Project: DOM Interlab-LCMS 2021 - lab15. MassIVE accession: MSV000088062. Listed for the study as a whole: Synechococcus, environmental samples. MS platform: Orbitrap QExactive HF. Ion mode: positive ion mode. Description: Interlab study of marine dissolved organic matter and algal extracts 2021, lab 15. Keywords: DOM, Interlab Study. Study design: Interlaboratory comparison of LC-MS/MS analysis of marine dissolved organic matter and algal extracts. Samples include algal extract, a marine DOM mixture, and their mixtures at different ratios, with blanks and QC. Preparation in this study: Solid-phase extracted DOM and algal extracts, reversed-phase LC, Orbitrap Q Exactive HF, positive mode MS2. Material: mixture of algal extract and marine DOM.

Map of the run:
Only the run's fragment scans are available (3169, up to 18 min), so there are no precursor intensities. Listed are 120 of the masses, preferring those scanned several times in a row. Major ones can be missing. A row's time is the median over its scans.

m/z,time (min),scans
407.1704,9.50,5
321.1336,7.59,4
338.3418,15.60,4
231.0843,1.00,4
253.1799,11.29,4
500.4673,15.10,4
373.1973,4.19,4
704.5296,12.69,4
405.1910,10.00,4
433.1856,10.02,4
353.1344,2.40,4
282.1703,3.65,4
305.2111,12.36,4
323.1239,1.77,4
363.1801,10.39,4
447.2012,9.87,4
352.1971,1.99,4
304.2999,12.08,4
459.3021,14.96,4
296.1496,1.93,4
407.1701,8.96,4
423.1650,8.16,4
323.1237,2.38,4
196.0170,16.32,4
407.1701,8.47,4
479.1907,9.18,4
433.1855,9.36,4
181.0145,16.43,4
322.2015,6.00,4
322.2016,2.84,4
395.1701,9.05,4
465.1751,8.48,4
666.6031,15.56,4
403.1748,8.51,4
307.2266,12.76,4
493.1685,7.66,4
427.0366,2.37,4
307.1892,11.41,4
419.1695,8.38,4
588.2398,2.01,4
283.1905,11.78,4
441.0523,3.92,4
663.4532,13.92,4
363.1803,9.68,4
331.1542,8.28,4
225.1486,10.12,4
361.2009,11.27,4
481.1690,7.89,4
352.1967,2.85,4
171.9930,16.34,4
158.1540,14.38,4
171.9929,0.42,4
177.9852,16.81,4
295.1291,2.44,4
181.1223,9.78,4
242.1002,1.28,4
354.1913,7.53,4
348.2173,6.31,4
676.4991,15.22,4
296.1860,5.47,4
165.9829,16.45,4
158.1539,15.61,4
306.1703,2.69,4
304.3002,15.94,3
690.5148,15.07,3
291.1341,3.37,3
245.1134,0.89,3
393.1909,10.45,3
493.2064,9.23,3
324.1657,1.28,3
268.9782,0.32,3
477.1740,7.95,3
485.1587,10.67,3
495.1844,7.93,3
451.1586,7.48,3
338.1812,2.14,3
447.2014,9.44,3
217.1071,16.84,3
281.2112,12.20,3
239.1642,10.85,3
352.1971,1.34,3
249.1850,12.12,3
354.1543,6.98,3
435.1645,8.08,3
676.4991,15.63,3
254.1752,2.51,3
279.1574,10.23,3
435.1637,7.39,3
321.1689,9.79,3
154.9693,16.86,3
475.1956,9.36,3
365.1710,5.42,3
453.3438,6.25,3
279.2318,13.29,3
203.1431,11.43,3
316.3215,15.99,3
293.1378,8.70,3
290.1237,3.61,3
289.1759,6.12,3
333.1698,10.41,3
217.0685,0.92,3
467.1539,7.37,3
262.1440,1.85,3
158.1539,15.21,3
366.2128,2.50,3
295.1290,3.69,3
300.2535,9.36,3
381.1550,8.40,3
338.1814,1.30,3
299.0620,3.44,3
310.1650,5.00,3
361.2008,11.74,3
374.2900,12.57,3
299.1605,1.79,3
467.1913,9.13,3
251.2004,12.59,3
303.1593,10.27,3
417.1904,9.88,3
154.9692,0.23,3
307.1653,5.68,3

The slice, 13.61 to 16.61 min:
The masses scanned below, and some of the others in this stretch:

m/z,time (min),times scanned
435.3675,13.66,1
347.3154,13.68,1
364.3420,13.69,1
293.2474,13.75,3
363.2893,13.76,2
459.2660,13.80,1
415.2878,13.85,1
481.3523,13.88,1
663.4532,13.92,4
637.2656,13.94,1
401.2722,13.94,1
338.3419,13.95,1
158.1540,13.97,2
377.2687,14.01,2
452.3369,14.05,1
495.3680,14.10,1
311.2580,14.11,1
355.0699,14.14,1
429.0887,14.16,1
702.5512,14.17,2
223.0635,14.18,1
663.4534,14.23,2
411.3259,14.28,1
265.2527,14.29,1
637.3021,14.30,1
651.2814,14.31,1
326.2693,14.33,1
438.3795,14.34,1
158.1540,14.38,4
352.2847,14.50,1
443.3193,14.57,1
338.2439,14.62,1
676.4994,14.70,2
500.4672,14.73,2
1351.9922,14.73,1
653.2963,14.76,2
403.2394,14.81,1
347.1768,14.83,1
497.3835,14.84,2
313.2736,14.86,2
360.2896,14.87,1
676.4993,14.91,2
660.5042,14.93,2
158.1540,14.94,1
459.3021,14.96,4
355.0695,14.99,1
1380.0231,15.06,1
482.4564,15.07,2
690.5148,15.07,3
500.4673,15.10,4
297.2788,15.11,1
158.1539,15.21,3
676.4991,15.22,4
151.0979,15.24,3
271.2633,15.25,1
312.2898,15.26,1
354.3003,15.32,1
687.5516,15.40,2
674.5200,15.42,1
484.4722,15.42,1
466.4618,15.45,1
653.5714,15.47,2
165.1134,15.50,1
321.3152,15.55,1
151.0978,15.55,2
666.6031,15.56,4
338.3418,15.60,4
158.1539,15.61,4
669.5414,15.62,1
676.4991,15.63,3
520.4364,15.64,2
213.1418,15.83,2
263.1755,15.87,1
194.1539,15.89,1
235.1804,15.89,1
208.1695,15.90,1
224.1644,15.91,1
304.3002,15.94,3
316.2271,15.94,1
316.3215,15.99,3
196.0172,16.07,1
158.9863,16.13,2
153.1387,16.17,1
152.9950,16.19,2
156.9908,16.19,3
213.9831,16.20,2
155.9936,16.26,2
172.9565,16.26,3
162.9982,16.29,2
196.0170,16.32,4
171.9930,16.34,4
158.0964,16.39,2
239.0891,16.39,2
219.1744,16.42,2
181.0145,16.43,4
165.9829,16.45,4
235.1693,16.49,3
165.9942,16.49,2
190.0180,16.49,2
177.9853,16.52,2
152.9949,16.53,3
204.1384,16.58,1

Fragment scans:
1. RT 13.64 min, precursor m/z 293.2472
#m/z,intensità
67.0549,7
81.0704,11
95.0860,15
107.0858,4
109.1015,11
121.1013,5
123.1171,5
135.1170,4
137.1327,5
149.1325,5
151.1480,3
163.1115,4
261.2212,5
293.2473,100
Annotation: Tentatively the lipid FA 18:3 methyl ester (C19H32O2, [M+H]+).
Assigned peaks: m/z 67.0549 C5H7+ | m/z 81.0704 C6H9+ | m/z 95.0860 C7H11+ (loss of C12H22O2) | m/z 107.0858 C8H11+ (loss of C11H22O2) | m/z 109.1015 C8H13+ (loss of C11H20O2) | m/z 121.1013 C9H13+ (loss of C10H20O2) | m/z 123.1171 C9H15+ (loss of C10H18O2) | m/z 135.1170 C10H15+ (loss of C9H18O2) | m/z 137.1327 C10H17+ (loss of C9H16O2) | m/z 149.1325 C11H17+ (loss of C8H16O2) | m/z 151.1480 C11H19+ (loss of C8H14O2) | m/z 163.1115 C11H15O+ (loss of C8H18O) | m/z 261.2212 C18H29O+ (loss of CH4O) | m/z 293.2473 precursor

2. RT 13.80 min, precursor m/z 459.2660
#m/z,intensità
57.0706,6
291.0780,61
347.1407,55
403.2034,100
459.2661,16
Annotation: Tentative composition C27H40O4P+.
Assigned peaks: m/z 57.0706 C4H9+ | m/z 291.0780 C15H16O4P+ (loss of C12H24) | m/z 347.1407 C19H24O4P+ (loss of C8H16) | m/z 403.2034 C23H32O4P+ (loss of C4H8) | m/z 459.2661 precursor

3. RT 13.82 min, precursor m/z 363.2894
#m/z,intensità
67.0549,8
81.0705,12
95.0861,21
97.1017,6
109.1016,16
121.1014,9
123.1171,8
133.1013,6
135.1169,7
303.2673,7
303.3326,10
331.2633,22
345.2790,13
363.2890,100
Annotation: Composition C23H39O3+; not identified further.
Assigned peaks: m/z 67.0549 C5H7+ | m/z 81.0705 C6H9+ | m/z 95.0861 C7H11+ | m/z 97.1017 C7H13+ | m/z 109.1016 C8H13+ | m/z 121.1014 C9H13+ | m/z 123.1171 C9H15+ | m/z 133.1013 C10H13+ | m/z 135.1169 C10H15+ | m/z 331.2633 C22H35O2+ (loss of CH4O) | m/z 345.2790 C23H37O2+ (loss of H2O) | m/z 363.2890 precursor

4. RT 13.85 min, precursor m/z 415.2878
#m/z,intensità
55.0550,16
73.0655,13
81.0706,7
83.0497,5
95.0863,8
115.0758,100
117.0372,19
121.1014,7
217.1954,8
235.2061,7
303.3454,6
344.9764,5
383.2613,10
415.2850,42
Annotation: Tentative composition C23H43O4S+.
Assigned peaks: m/z 55.0550 C4H7+ | m/z 73.0655 C4H9O+ | m/z 81.0706 C6H9+ | m/z 83.0497 C5H7O+ | m/z 95.0863 C7H11+ | m/z 115.0758 C6H11O2+ | m/z 117.0372 C5H9OS+ | m/z 121.1014 C9H13+ | m/z 217.1954 C16H25+ | m/z 235.2061 C16H27O+ (loss of C7H16O3S) | m/z 415.2850 precursor

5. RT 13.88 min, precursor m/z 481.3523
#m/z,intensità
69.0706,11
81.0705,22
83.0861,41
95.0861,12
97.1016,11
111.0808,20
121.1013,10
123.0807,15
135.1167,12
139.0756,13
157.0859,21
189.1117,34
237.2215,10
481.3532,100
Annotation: Tentative composition C28H49O6+.
Assigned peaks: m/z 69.0706 C5H9+ | m/z 81.0705 C6H9+ | m/z 83.0861 C6H11+ | m/z 95.0861 C7H11+ | m/z 97.1016 C7H13+ | m/z 111.0808 C7H11O+ | m/z 121.1013 C9H13+ | m/z 123.0807 C8H11O+ | m/z 135.1167 C10H15+ | m/z 139.0756 C8H11O2+ | m/z 157.0859 C8H13O3+ | m/z 189.1117 C9H17O4+ | m/z 237.2215 C16H29O+ | m/z 481.3532 precursor

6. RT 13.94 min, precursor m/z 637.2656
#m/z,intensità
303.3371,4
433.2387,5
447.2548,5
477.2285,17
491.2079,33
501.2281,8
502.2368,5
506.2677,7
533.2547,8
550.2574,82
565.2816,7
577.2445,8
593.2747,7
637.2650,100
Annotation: Tentative composition C36H37N4O7+. This spectrum alone may not be enough to confirm it.

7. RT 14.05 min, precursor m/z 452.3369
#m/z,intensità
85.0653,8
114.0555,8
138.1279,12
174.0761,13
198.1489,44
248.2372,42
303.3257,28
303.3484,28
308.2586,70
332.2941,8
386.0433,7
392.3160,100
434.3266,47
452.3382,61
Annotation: Likely formula C26H45NO5 ([M+H]+, ion C26H46NO5+).
Assigned peaks: m/z 85.0653 C5H9O+ | m/z 114.0555 C5H8NO2+ | m/z 138.1279 C9H16N+ | m/z 174.0761 C7H12NO4+ | m/z 198.1489 C11H20NO2+ | m/z 248.2372 C17H30N+ | m/z 308.2586 C19H34NO2+ (loss of C7H12O3) | m/z 392.3160 C24H42NO3+ (loss of C2H4O2) | m/z 434.3266 C26H44NO4+ (loss of H2O) | m/z 452.3382 precursor

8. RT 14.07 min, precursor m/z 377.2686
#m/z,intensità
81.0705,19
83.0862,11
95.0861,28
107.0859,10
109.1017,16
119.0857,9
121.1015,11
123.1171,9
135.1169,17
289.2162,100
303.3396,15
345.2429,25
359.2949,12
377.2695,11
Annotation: Likely formula C23H36O4 ([M+H]+, ion C23H37O4+).
Assigned peaks: m/z 81.0705 C6H9+ | m/z 83.0862 C6H11+ | m/z 95.0861 C7H11+ | m/z 107.0859 C8H11+ | m/z 109.1017 C8H13+ | m/z 119.0857 C9H11+ | m/z 121.1015 C9H13+ | m/z 123.1171 C9H15+ | m/z 135.1169 C10H15+ | m/z 289.2162 C19H29O2+ (loss of C4H8O2) | m/z 345.2429 C22H33O3+ (loss of CH4O) | m/z 377.2695 precursor

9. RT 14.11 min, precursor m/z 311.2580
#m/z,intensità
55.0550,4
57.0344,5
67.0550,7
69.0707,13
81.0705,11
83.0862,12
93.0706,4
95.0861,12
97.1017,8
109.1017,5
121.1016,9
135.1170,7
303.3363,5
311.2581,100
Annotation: Likely formula C19H36O4 ([M+H-H2O]+, ion C19H35O3+).
Assigned peaks: m/z 55.0550 C4H7+ | m/z 57.0344 C3H5O+ | m/z 67.0550 C5H7+ | m/z 69.0707 C5H9+ | m/z 81.0705 C6H9+ | m/z 83.0862 C6H11+ | m/z 93.0706 C7H9+ | m/z 95.0861 C7H11+ | m/z 97.1017 C7H13+ | m/z 109.1017 C8H13+ | m/z 121.1016 C9H13+ (loss of C10H22O3) | m/z 135.1170 C10H15+ (loss of C9H20O3) | m/z 311.2581 precursor

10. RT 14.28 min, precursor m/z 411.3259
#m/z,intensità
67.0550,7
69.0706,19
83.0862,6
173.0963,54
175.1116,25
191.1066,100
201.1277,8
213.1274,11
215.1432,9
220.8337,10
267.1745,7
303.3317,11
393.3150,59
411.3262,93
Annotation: Likely formula C28H42O2 ([M+H]+, ion C28H43O2+).
Assigned peaks: m/z 67.0550 C5H7+ | m/z 69.0706 C5H9+ | m/z 83.0862 C6H11+ | m/z 173.0963 C12H13O+ | m/z 175.1116 C12H15O+ | m/z 191.1066 C12H15O2+ | m/z 201.1277 C14H17O+ | m/z 213.1274 C15H17O+ (loss of C13H26O) | m/z 215.1432 C15H19O+ (loss of C13H24O) | m/z 267.1745 C19H23O+ (loss of C9H20O) | m/z 393.3150 C28H41O+ (loss of H2O) | m/z 411.3262 precursor
Structure candidates, most likely first: CC(C)C(C)C=CC(C)C1CCC2C3=C(CCC21C)C1(C)CCC(O)CC1=CC3=O as [M+H]+ (0.44) | Ergosterol peroxide, CC(C)C(C)C=CC(C)C1CCC2C1(C)CCC1C23C=CC2(CC(O)CCC12C)OO3 as [M+H-H2O]+ (0.04) | other (0.52)

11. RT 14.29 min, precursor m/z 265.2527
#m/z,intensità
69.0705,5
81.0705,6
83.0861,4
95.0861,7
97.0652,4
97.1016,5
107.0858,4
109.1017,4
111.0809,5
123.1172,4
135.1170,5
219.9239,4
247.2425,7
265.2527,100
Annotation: Composition C18H33O+; not identified further.
Assigned peaks: m/z 69.0705 C5H9+ (loss of C13H24O) | m/z 81.0705 C6H9+ (loss of C12H24O) | m/z 83.0861 C6H11+ (loss of C12H22O) | m/z 95.0861 C7H11+ (loss of C11H22O) | m/z 97.0652 C6H9O+ (loss of C12H24) | m/z 97.1016 C7H13+ (loss of C11H20O) | m/z 107.0858 C8H11+ (loss of C10H22O) | m/z 109.1017 C8H13+ (loss of C10H20O) | m/z 111.0809 C7H11O+ (loss of C11H22) | m/z 123.1172 C9H15+ (loss of C9H18O) | m/z 135.1170 C10H15+ (loss of C8H18O) | m/z 247.2425 C18H31+ (loss of H2O) | m/z 265.2527 precursor

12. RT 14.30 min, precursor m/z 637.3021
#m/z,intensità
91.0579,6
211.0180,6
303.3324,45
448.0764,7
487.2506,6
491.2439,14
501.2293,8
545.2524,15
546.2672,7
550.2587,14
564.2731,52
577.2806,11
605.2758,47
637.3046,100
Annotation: Likely formula C37H40N4O6 ([M+H]+, ion C37H41N4O6+).
Assigned peaks: m/z 487.2506 C32H31N4O+ (loss of C5H10O5) | m/z 491.2439 C30H35O6+ (loss of C7H6N4) | m/z 545.2524 C31H35N3O6+• | m/z 564.2731 C34H36N4O4+• | m/z 605.2758 C36H37N4O5+ (loss of CH4O) | m/z 637.3046 precursor
Structure candidates for C37H40N4O6 [M+H]+, most likely first: C=Cc1c2[nH]c(c1C)C=C1NC(=C3c4[nH]c(c(C)c4C(=O)C3C(=O)OC)C=c3[nH]c(c(C=O)c3CC)=C2)C(CCC(=O)OCC)C1C (0.20) | C=Cc1c(C)c2cc3[nH]c(cc4nc(c(CC(=O)OC)c5nc(cc1[nH]2)C(C)=C5C(=O)OC)C(CCC(=O)OC)C4C)c(C)c3C=C (0.11) | C=Cc1c(C)c2cc3nc(c(CC(=O)OC)c4nc(cc5[nH]c(cc1[nH]2)c(C)c5CC)C(C)=C4C(=O)OC)C(=CCC(=O)OC)C3C (0.08) | C=Cc1c2[nH]c(c1C)C=C1NC(C3=C(C(=O)OC)C(=O)c4c3[nH]c(c4C)C=c3[nH]c(c(C=O)c3CC)=C2)C(CCC(=O)OCC)C1C (0.05) | C=Cc1c2[nH]c(c1C)C=C1NC(=C3C(C(=O)OC)=C(O)c4c3[nH]c(c4C)C=c3[nH]c(c(C=O)c3CC)=C2)C(CCC(=O)OCC)C1C (0.03) | other (0.53)

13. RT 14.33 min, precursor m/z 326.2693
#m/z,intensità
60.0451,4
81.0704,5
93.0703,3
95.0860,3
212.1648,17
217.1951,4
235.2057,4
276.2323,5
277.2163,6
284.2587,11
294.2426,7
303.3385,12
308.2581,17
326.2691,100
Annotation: Composition C19H36NO3+; not identified further.
Assigned peaks: m/z 60.0451 C2H6NO+ | m/z 81.0704 C6H9+ | m/z 93.0703 C7H9+ | m/z 95.0860 C7H11+ | m/z 212.1648 C12H22NO2+ (loss of C7H14O) | m/z 217.1951 C16H25+ | m/z 235.2057 C16H27O+ (loss of C3H9NO2) | m/z 276.2323 C18H30NO+ | m/z 277.2163 C18H29O2+ | m/z 284.2587 C17H34NO2+ (loss of C2H2O) | m/z 294.2426 C18H32NO2+ (loss of CH4O) | m/z 326.2691 precursor

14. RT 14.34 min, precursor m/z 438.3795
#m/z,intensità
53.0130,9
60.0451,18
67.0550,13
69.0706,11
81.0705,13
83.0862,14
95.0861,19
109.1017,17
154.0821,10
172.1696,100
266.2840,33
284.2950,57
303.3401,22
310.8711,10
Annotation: Fragments with one fitting formula: 172.1696 C10H22NO+, 109.1017 C8H13+, 95.0861 C7H11+, 83.0862 C6H11+, 81.0705 C6H9+.

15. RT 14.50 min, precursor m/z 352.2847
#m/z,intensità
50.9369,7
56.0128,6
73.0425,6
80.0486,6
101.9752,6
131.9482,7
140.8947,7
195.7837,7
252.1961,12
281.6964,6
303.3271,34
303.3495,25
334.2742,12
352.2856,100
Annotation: Tentative composition C21H38NO3+.

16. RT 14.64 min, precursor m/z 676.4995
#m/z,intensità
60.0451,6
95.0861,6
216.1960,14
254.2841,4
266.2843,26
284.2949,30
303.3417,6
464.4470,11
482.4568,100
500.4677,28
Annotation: Likely formula C36H69NO10 ([M+H]+, ion C36H70NO10+).
Assigned peaks: m/z 60.0451 C2H6NO+ | m/z 95.0861 C7H11+ | m/z 216.1960 C12H26NO2+ | m/z 254.2841 C17H36N+ | m/z 266.2843 C18H36N+ | m/z 284.2949 C18H38NO+ | m/z 464.4470 C30H58NO2+ | m/z 482.4568 C30H60NO3+ (loss of C6H10O7) | m/z 500.4677 C30H62NO4+ (loss of C6H8O6)
Structure candidates for C36H69NO10 [M+H]+, most likely first: CCCCCCCCCCCCCCCC(O)C(COC1OC(C(=O)O)C(O)C(O)C1O)NC(=O)C(O)CCCCCCCCCC (in silico) (0.19) | other (0.81)

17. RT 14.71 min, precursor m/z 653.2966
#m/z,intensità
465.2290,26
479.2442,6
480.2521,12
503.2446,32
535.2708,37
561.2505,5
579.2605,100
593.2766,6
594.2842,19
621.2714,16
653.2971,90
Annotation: Likely formula C37H40N4O7 ([M+H]+, ion C37H41N4O7+).
Assigned peaks: m/z 561.2505 C34H33N4O4+ (loss of C3H8O3) | m/z 579.2605 C34H35N4O5+ (loss of C3H6O2) | m/z 593.2766 C35H37N4O5+ (loss of C2H4O2) | m/z 594.2842 C35H38N4O5+• | m/z 621.2714 C36H37N4O6+ (loss of CH4O) | m/z 653.2971 precursor
Structure candidates for C37H40N4O7 [M+H]+, most likely first: C=Cc1c(C)c2cc3nc(c4c5nc(cc6[nH]c(cc1[nH]2)c(C)c6CC)C(C)=C5C(=O)OC4(OC)C(=O)OC)C(CCC(=O)OC)C3C (0.30) | C=Cc1c2[nH]c(c1C)C=C1N=C(C(=C(O)C(=O)OC)C3=NC(=CC4=NC(=C2)C(C)=C4CC)C(C)=C3C(=O)OC)C(CCC(=O)OC)C1C (0.24) | CCC1=C(C=O)c2cc3[nH]c(cc4nc(c5c6[nH]c(cc1n2)c(C)c6C(=O)C5(OC)C(=O)OC)C(CCC(=O)OC)C4C)c(C)c3CC (in silico) (0.03) | other (0.43)

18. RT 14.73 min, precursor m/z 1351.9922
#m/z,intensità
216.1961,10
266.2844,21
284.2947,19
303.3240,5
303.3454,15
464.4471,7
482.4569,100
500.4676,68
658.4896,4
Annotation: Elutes with scan 16, and the two masses fit one molecule, C36H69NO10, as [M+H]+ there and [2M+H]+ here. The ion is then C72H139N2O20+.
Assigned peaks: m/z 216.1961 C12H26NO2+ | m/z 266.2844 C18H36N+ | m/z 284.2947 C18H38NO+ | m/z 464.4471 C30H58NO2+ | m/z 482.4569 C30H60NO3+ | m/z 500.4676 C30H62NO4+

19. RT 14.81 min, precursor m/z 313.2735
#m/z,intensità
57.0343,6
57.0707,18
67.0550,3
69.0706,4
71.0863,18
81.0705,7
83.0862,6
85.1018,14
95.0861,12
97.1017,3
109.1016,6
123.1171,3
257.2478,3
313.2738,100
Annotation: Likely the lipid MG 16:0 (C19H38O4, [M+H-H2O]+).
Assigned peaks: m/z 57.0343 C3H5O+ | m/z 57.0707 C4H9+ | m/z 67.0550 C5H7+ | m/z 69.0706 C5H9+ | m/z 71.0863 C5H11+ | m/z 81.0705 C6H9+ | m/z 83.0862 C6H11+ | m/z 85.1018 C6H13+ | m/z 95.0861 C7H11+ | m/z 97.1017 C7H13+ | m/z 109.1016 C8H13+ | m/z 123.1171 C9H15+ (loss of C10H22O3) | m/z 257.2478 C16H33O2+ (loss of C3H4O) | m/z 313.2738 precursor

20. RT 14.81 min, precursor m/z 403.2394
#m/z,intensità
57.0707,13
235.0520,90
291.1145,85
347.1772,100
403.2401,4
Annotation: Likely formula C24H35O3P ([M+H]+, ion C24H36O3P+). Likely class: Benzene and substituted derivatives.
Assigned peaks: m/z 57.0707 C4H9+ | m/z 235.0520 C12H12O3P+ (loss of C12H24) | m/z 291.1145 C16H20O3P+ (loss of C8H16) | m/z 347.1772 C20H28O3P+ (loss of C4H8) | m/z 403.2401 precursor
Structure candidates for C24H35O3P [M+H]+, most likely first: CC(C)(C)c1ccc(OP(O)Oc2ccc(C(C)(C)C)cc2C(C)(C)C)cc1 (0.12) | CC(C)(C)c1ccc(OP(O)Oc2ccccc2C(C)(C)C)c(C(C)(C)C)c1 (0.09) | CCCCOP(Oc1ccc(C(C)(C)C)cc1)Oc1ccc(C(C)(C)C)cc1 (in silico) (0.04) | other (0.75)

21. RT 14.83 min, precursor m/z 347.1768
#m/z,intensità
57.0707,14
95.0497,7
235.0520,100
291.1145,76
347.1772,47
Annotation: Likely formula C20H27O3P ([M+H]+, ion C20H28O3P+).
Assigned peaks: m/z 57.0707 C4H9+ | m/z 235.0520 C12H12O3P+ (loss of C8H16) | m/z 291.1145 C16H20O3P+ (loss of C4H8) | m/z 347.1772 precursor
Structure candidates for C20H27O3P [M+H]+, most likely first: CC(C)(C)c1ccc(O[PH](=O)Oc2ccc(C(C)(C)C)cc2)cc1 (in silico) (0.11) | bis(4-butan-2-ylphenyl) hydrogen phosphite, CCC(C)c1ccc(OP(O)Oc2ccc(C(C)CC)cc2)cc1 (0.06) | bis(3-tert-butylphenyl) hydrogen phosphite, CC(C)(C)c1cccc(OP(O)Oc2cccc(C(C)(C)C)c2)c1 (0.04) | CC(C)(C)c1ccccc1O[PH](=O)Oc1ccccc1C(C)(C)C (in silico) (0.03) | (4-tert-butylphenoxy)-(4-tert-butylphenyl)phosphinic acid, CC(C)(C)c1ccc(OP(=O)(O)c2ccc(C(C)(C)C)cc2)cc1 (0.03) | other (0.73)

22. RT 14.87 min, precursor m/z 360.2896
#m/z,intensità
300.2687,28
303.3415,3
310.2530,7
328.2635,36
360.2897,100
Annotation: Composition C23H38NO2+; not identified further.
Assigned peaks: m/z 300.2687 C21H34N+ (loss of C2H4O2) | m/z 310.2530 C22H32N+ | m/z 328.2635 C22H34NO+ (loss of CH4O) | m/z 360.2897 precursor

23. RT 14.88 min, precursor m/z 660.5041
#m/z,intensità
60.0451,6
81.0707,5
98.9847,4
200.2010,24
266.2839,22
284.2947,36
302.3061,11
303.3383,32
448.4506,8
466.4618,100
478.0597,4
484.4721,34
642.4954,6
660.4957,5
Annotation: Likely formula C36H69NO9 ([M+H]+, ion C36H70NO9+). Likely class: Sphingolipids.
Assigned peaks: m/z 60.0451 C2H6NO+ | m/z 81.0707 C6H9+ | m/z 200.2010 C12H26NO+ | m/z 284.2947 C18H38NO+ | m/z 302.3061 C18H40NO2+ | m/z 466.4618 C30H60NO2+ (loss of C6H10O7) | m/z 642.4954 C36H68NO8+ (loss of H2O)
Structure candidates for C36H69NO9 [M+H]+, most likely first: CCCCCCCCCCCCCCCC(O)C(COC1OC(C(=O)O)C(O)C(O)C1O)NC(=O)CCCCCCCCCCC (in silico) (0.20) | other (0.80)

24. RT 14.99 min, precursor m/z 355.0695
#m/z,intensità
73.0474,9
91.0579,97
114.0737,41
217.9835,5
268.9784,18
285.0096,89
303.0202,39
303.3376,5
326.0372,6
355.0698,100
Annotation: Likely siloxane background ion.

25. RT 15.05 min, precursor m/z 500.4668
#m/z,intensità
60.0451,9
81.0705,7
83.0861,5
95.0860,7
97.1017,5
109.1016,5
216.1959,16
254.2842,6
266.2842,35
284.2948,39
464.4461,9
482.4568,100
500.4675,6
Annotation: Composition C30H62NO4+; not identified further.
Assigned peaks: m/z 60.0451 C2H6NO+ | m/z 81.0705 C6H9+ | m/z 83.0861 C6H11+ | m/z 95.0860 C7H11+ | m/z 97.1017 C7H13+ | m/z 109.1016 C8H13+ | m/z 216.1959 C12H26NO2+ | m/z 254.2842 C17H36N+ | m/z 266.2842 C18H36N+ | m/z 284.2948 C18H38NO+ | m/z 464.4461 C30H58NO2+ (loss of 2 H2O) | m/z 482.4568 C30H60NO3+ (loss of H2O) | m/z 500.4675 precursor

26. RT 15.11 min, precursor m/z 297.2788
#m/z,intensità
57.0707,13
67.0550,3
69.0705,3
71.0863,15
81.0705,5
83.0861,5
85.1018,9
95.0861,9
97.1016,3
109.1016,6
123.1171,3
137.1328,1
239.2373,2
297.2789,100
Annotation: Composition C19H37O2+; not identified further.
Assigned peaks: m/z 57.0707 C4H9+ | m/z 67.0550 C5H7+ | m/z 69.0705 C5H9+ | m/z 71.0863 C5H11+ | m/z 81.0705 C6H9+ | m/z 83.0861 C6H11+ | m/z 85.1018 C6H13+ | m/z 95.0861 C7H11+ | m/z 97.1016 C7H13+ | m/z 109.1016 C8H13+ (loss of C11H24O2) | m/z 123.1171 C9H15+ (loss of C10H22O2) | m/z 137.1328 C10H17+ (loss of C9H20O2) | m/z 239.2373 C16H31O+ (loss of C3H6O) | m/z 297.2789 precursor

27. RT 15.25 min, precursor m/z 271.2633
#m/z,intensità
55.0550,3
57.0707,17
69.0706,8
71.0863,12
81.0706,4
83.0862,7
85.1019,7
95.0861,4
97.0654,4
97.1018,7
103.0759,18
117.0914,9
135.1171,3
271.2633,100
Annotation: Composition C17H35O2+; not identified further. Likely class: Fatty Acyls.
Assigned peaks: m/z 55.0550 C4H7+ | m/z 57.0707 C4H9+ | m/z 69.0706 C5H9+ | m/z 71.0863 C5H11+ | m/z 81.0706 C6H9+ | m/z 83.0862 C6H11+ (loss of C11H24O2) | m/z 85.1019 C6H13+ (loss of C11H22O2) | m/z 95.0861 C7H11+ | m/z 97.0654 C6H9O+ | m/z 97.1018 C7H13+ (loss of C10H22O2) | m/z 103.0759 C5H11O2+ (loss of C12H24) | m/z 117.0914 C6H13O2+ (loss of C11H22) | m/z 135.1171 C10H15+ | m/z 271.2633 precursor

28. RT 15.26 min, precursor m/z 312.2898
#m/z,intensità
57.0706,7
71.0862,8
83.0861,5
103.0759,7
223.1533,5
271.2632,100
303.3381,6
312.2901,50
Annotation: Tentative composition C19H38NO2+.
Assigned peaks: m/z 57.0706 C4H9+ | m/z 71.0862 C5H11+ | m/z 83.0861 C6H11+ | m/z 103.0759 C5H11O2+ | m/z 271.2632 C17H35O2+ (loss of C2H3N) | m/z 312.2901 precursor

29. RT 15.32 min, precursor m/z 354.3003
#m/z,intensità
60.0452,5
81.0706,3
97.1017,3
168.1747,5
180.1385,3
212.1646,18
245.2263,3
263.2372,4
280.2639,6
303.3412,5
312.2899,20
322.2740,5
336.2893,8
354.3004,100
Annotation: Composition C21H40NO3+; not identified further.
Assigned peaks: m/z 60.0452 C2H6NO+ | m/z 81.0706 C6H9+ | m/z 97.1017 C7H13+ | m/z 168.1747 C11H22N+ (loss of C10H18O3) | m/z 180.1385 C11H18NO+ (loss of C10H22O2) | m/z 212.1646 C12H22NO2+ (loss of C9H18O) | m/z 245.2263 C18H29+ | m/z 263.2372 C18H31O+ (loss of C3H9NO2) | m/z 280.2639 C18H34NO+ (loss of C3H6O2) | m/z 312.2899 C19H38NO2+ (loss of C2H2O) | m/z 322.2740 C20H36NO2+ (loss of CH4O) | m/z 354.3004 precursor

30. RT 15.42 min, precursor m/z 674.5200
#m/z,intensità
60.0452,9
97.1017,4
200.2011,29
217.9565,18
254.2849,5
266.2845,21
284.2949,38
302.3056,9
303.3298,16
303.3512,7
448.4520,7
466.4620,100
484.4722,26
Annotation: Likely formula C37H71NO9 ([M+H]+, ion C37H72NO9+).
Assigned peaks: m/z 60.0452 C2H6NO+ | m/z 97.1017 C7H13+ | m/z 200.2011 C12H26NO+ | m/z 254.2849 C17H36N+ | m/z 266.2845 C18H36N+ | m/z 284.2949 C18H38NO+ | m/z 302.3056 C18H40NO2+ | m/z 448.4520 C30H58NO+ | m/z 466.4620 C30H60NO2+

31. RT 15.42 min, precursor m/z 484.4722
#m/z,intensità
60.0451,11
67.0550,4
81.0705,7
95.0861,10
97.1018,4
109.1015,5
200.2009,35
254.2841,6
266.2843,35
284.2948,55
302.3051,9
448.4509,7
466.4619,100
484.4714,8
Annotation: Composition C30H62NO3+; not identified further. Likely class: Sphingolipids.
Assigned peaks: m/z 60.0451 C2H6NO+ | m/z 67.0550 C5H7+ | m/z 81.0705 C6H9+ | m/z 95.0861 C7H11+ | m/z 97.1018 C7H13+ | m/z 109.1015 C8H13+ | m/z 200.2009 C12H26NO+ | m/z 254.2841 C17H36N+ | m/z 266.2843 C18H36N+ | m/z 284.2948 C18H38NO+ | m/z 466.4619 C30H60NO2+ (loss of H2O) | m/z 484.4714 precursor

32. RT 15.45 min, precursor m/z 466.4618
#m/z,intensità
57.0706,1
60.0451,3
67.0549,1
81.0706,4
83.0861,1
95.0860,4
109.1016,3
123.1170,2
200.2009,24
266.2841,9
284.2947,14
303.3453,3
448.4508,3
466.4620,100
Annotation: Lipid Cer 30:0;O2 (C30H61NO3, [M+H-H2O]+); chains and positions are not fixed.
Assigned peaks: m/z 57.0706 C4H9+ | m/z 60.0451 C2H6NO+ | m/z 67.0549 C5H7+ | m/z 81.0706 C6H9+ | m/z 83.0861 C6H11+ | m/z 95.0860 C7H11+ | m/z 109.1016 C8H13+ | m/z 123.1170 C9H15+ | m/z 200.2009 C12H26NO+ | m/z 266.2841 C18H36N+ | m/z 284.2947 C18H38NO+ (loss of C12H22O) | m/z 466.4620 precursor

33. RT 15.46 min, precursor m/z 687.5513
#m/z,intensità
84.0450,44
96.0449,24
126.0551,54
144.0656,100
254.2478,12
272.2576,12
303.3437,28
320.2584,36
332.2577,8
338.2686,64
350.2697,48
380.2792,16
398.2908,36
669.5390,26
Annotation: Likely formula C38H74N2O8 ([M+H]+, ion C38H75N2O8+).
Assigned peaks: m/z 84.0450 C4H6NO+ | m/z 96.0449 C5H6NO+ | m/z 126.0551 C6H8NO2+ | m/z 144.0656 C6H10NO3+ | m/z 254.2478 C16H32NO+ | m/z 320.2584 C20H34NO2+ | m/z 350.2697 C21H36NO3+ | m/z 398.2908 C22H40NO5+
Structure candidates for C38H74N2O8 [M+H]+, most likely first: CC(C)CCCCCCCCCCC(O)CC(=O)NC1C(O)OC(CO)C(O)C1NC(=O)CC(O)CCCCCCCCCCC(C)C (in silico) (0.06) | CCCCCCCCCCCCCC(O)CC(=O)NC1C(O)OC(CO)C(O)C1NC(=O)CC(O)CCCCCCCCCCCCC (in silico) (0.05) | other (0.89)

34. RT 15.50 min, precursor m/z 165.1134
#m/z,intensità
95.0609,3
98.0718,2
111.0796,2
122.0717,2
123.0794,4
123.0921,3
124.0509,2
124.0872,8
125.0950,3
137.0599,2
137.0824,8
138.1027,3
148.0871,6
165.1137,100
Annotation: Composition C8H13N4+; not identified further.
Assigned peaks: m/z 95.0609 C5H7N2+ (loss of C3H6N2) | m/z 98.0718 C4H8N3+ (loss of C4H5N) | m/z 122.0717 C6H8N3+ (loss of C2H5N) | m/z 123.0794 C6H9N3+• | m/z 123.0921 C7H11N2+ (loss of CH2N2) | m/z 124.0872 C6H10N3+ (loss of C2H3N) | m/z 137.0824 C6H9N4+ (loss of C2H4) | m/z 138.1027 C7H12N3+ (loss of HCN) | m/z 148.0871 C8H10N3+ (loss of NH3) | m/z 165.1137 precursor

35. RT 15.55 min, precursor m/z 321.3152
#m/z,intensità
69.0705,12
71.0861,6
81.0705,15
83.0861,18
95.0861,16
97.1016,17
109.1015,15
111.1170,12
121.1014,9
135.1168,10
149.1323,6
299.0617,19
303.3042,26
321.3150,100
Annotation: Likely siloxane background ion.

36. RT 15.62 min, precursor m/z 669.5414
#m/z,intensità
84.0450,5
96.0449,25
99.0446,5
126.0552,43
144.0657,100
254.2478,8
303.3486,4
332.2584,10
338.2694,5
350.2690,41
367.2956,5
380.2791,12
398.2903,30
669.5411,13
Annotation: Tentative composition C38H73N2O7+.
Assigned peaks: m/z 84.0450 C4H6NO+ | m/z 96.0449 C5H6NO+ | m/z 99.0446 C5H7O2+ | m/z 126.0552 C6H8NO2+ | m/z 144.0657 C6H10NO3+ | m/z 254.2478 C16H32NO+ | m/z 332.2584 C21H34NO2+ | m/z 338.2694 C20H36NO3+ | m/z 350.2690 C21H36NO3+ | m/z 367.2956 C21H39N2O3+ | m/z 398.2903 C22H40NO5+ | m/z 669.5411 precursor

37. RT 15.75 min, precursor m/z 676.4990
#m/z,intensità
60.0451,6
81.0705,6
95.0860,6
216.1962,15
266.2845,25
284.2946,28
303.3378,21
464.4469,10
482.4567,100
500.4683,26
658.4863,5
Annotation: Likely formula C36H69NO10 ([M+H]+, ion C36H70NO10+).
Assigned peaks: m/z 60.0451 C2H6NO+ | m/z 81.0705 C6H9+ | m/z 95.0860 C7H11+ | m/z 216.1962 C12H26NO2+ | m/z 266.2845 C18H36N+ | m/z 284.2946 C18H38NO+ | m/z 464.4469 C30H58NO2+ | m/z 482.4567 C30H60NO3+ (loss of C6H10O7) | m/z 500.4683 C30H62NO4+ (loss of C6H8O6)
Structure candidates for C36H69NO10 [M+H]+, most likely first: CCCCCCCCCCCCCCCC(O)C(COC1OC(C(=O)O)C(O)C(O)C1O)NC(=O)C(O)CCCCCCCCCC (in silico) (0.19) | other (0.81)

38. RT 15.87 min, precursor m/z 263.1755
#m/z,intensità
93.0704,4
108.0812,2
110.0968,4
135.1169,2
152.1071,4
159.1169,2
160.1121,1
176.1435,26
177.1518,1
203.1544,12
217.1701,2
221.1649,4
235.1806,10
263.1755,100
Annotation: Composition C15H23N2O2+; not identified further.
Assigned peaks: m/z 93.0704 C7H9+ (loss of C8H14N2O2) | m/z 108.0812 C7H10N+ (loss of C8H13NO2) | m/z 110.0968 C7H12N+ (loss of C8H11NO2) | m/z 135.1169 C10H15+ (loss of C5H8N2O2) | m/z 152.1071 C9H14NO+ (loss of C6H9NO) | m/z 159.1169 C12H15+ (loss of C3H8N2O2) | m/z 160.1121 C11H14N+ (loss of C4H9NO2) | m/z 176.1435 C12H18N+ (loss of C3H5NO2) | m/z 203.1544 C13H19N2+ (loss of C2H4O2) | m/z 217.1701 C14H21N2+ (loss of CH2O2) | m/z 221.1649 C13H21N2O+ (loss of C2H2O) | m/z 235.1806 C14H23N2O+ (loss of CO) | m/z 263.1755 precursor

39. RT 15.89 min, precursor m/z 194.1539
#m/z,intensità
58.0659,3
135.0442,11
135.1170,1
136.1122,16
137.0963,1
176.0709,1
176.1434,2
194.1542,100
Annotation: Composition C12H20NO+; not identified further.
Assigned peaks: m/z 58.0659 C3H8N+ (loss of C9H12O) | m/z 135.1170 C10H15+ (loss of C2H5NO) | m/z 136.1122 C9H14N+ (loss of C3H6O) | m/z 137.0963 C9H13O+ (loss of C3H7N) | m/z 176.1434 C12H18N+ (loss of H2O) | m/z 194.1542 precursor

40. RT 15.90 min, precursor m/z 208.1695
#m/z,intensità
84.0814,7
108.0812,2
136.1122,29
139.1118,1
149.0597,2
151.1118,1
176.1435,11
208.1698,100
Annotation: Composition C13H22NO+; not identified further.
Assigned peaks: m/z 84.0814 C5H10N+ (loss of C8H12O) | m/z 108.0812 C7H10N+ (loss of C6H12O) | m/z 136.1122 C9H14N+ (loss of C4H8O) | m/z 139.1118 C9H15O+ (loss of C4H7N) | m/z 151.1118 C10H15O+ (loss of C3H7N) | m/z 176.1435 C12H18N+ (loss of CH4O) | m/z 208.1698 precursor

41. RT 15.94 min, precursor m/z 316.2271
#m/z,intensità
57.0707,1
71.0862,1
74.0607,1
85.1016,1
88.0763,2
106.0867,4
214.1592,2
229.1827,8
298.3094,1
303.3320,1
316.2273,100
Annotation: Composition C20H30NO2+; not identified further.
Assigned peaks: m/z 57.0707 C4H9+ | m/z 71.0862 C5H11+ | m/z 74.0607 C3H8NO+ | m/z 85.1016 C6H13+ | m/z 88.0763 C4H10NO+ | m/z 106.0867 C4H12NO2+ | m/z 214.1592 C15H20N+ (loss of C5H10O2) | m/z 229.1827 C16H23N+• | m/z 316.2273 precursor

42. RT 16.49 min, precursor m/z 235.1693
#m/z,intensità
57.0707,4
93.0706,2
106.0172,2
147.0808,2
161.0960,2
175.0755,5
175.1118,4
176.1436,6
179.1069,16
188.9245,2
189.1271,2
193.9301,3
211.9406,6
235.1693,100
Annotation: Composition C15H23O2+; not identified further.
Assigned peaks: m/z 57.0707 C4H9+ (loss of C11H14O2) | m/z 93.0706 C7H9+ (loss of C8H14O2) | m/z 147.0808 C10H11O+ (loss of C5H12O) | m/z 161.0960 C11H13O+ (loss of C4H10O) | m/z 175.1118 C12H15O+ (loss of C3H8O) | m/z 179.1069 C11H15O2+ (loss of C4H8) | m/z 189.1271 C13H17O+ (loss of C2H6O) | m/z 235.1693 precursor
Structure candidates for C15H22O2 [M+H]+, most likely first: Petasol, C=C(C)C1CC2(C)C(=CC1=O)CCC(O)C2C (0.09) | 3,5-Di-tert-butylsalicylaldehyde, CC(C)(C)c1cc(C=O)c(O)c(C(C)(C)C)c1 (0.05) | other (0.86)

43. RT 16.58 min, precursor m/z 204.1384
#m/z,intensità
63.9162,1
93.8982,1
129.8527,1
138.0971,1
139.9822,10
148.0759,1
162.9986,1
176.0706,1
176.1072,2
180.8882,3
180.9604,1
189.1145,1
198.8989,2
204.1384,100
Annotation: Mass differences fit C2H4 to 176.1072, C4H8 to 148.0759.

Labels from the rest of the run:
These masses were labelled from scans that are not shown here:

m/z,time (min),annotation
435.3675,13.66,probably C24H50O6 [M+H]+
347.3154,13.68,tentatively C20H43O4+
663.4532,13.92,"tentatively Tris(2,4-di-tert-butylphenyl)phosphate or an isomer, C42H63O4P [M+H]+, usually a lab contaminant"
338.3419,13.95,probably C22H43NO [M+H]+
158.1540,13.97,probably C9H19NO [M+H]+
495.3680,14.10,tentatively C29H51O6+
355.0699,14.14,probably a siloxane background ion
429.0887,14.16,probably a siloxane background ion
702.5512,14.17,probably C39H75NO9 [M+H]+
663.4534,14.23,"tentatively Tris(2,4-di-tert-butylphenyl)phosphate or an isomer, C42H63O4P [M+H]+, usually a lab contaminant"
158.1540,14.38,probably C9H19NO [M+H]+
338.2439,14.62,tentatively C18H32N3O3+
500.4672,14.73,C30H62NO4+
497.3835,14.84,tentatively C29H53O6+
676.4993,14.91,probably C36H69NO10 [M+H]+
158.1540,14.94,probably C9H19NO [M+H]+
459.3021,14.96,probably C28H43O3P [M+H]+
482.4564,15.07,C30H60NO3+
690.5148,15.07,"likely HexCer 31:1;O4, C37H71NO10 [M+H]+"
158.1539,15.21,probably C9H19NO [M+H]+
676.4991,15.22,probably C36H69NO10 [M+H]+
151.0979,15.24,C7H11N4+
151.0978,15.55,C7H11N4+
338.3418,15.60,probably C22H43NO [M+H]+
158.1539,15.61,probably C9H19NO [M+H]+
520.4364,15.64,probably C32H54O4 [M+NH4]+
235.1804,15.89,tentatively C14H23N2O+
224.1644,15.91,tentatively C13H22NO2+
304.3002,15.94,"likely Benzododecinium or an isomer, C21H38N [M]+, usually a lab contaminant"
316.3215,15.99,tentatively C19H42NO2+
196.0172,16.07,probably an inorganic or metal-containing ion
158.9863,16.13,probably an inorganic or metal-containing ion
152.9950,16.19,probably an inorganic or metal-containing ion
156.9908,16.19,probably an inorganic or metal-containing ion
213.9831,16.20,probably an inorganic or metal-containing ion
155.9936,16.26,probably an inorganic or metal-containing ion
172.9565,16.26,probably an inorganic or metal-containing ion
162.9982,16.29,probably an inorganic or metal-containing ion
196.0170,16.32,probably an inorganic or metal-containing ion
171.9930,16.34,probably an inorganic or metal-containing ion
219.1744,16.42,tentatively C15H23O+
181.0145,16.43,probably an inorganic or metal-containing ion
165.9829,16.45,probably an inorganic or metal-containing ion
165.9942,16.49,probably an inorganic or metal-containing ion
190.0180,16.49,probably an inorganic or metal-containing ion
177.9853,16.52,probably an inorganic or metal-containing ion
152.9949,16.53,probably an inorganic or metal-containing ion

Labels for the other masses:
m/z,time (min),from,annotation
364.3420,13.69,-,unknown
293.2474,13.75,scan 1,"tentatively FA 18:3 methyl ester, C19H32O2 [M+H]+"
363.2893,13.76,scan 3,C23H39O3+
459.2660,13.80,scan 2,tentatively C27H40O4P+
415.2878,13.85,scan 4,tentatively C23H43O4S+
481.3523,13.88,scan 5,tentatively C28H49O6+
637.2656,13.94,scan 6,tentatively C36H37N4O7+
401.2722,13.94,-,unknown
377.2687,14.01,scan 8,probably C23H36O4 [M+H]+
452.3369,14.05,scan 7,probably C26H45NO5 [M+H]+
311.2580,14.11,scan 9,probably C19H36O4 [M+H-H2O]+
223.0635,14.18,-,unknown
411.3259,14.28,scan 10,probably C28H42O2 [M+H]+
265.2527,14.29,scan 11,C18H33O+
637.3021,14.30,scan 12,probably C37H40N4O6 [M+H]+
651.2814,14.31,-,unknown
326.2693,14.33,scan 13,C19H36NO3+
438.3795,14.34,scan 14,unknown
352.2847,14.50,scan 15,tentatively C21H38NO3+
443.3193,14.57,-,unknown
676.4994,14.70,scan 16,probably C36H69NO10 [M+H]+
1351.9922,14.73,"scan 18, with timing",probably [2M+H]+ of the molecule that gives 676.4994 (C36H69NO10)
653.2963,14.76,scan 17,probably C37H40N4O7 [M+H]+
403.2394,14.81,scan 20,probably C24H35O3P [M+H]+
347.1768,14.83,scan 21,probably C20H27O3P [M+H]+
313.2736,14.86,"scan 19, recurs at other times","likely MG 16:0, C19H38O4 [M+H-H2O]+ (perhaps background, or a peak's tail)"
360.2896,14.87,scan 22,C23H38NO2+
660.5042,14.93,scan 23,probably C36H69NO9 [M+H]+
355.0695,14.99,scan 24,probably a siloxane background ion
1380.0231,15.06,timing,probably [2M+H]+ of the molecule that gives 690.5148 (likely HexCer 31:1;O4)
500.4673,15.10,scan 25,C30H62NO4+
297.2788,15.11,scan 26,C19H37O2+
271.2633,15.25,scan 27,C17H35O2+
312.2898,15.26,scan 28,tentatively C19H38NO2+
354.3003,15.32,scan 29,C21H40NO3+
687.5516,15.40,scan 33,probably C38H74N2O8 [M+H]+
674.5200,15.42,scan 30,probably C37H71NO9 [M+H]+
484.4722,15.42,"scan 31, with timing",probably [M+H]+ of the molecule that gives 466.4618 (Cer 30:0;O2)
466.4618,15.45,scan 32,"Cer 30:0;O2, C30H61NO3 [M+H-H2O]+"
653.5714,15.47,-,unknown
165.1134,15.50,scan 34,C8H13N4+
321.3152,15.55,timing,probably [M+H-NH3]+ of the molecule that gives 338.3418 (C22H43NO)
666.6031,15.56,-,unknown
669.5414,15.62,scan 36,tentatively C38H73N2O7+
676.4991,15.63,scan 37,probably C36H69NO10 [M+H]+
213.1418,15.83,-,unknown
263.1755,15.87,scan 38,C15H23N2O2+
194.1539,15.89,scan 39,C12H20NO+
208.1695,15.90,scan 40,C13H22NO+
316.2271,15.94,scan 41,C20H30NO2+
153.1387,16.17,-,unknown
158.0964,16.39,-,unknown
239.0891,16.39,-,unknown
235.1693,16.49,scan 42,C15H23O2+
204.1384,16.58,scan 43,unknown

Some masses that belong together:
- At 14.70 min, 2 masses probably come from one molecule, C36H69NO10: 676.4994 [M+H]+ and 1351.9922 [2M+H]+.
- At 15.07 min, 2 masses probably come from one molecule, likely HexCer 31:1;O4 (C37H71NO10): 690.5148 [M+H]+ and 1380.0231 [2M+H]+.
- At 15.45 min, 2 masses probably come from one molecule, Cer 30:0;O2 (C30H61NO3): 466.4618 [M+H-H2O]+ and 484.4722 [M+H]+.
- At 15.60 min, 2 masses probably come from one molecule, C22H43NO: 338.3418 [M+H]+ and 321.3152 [M+H-NH3]+.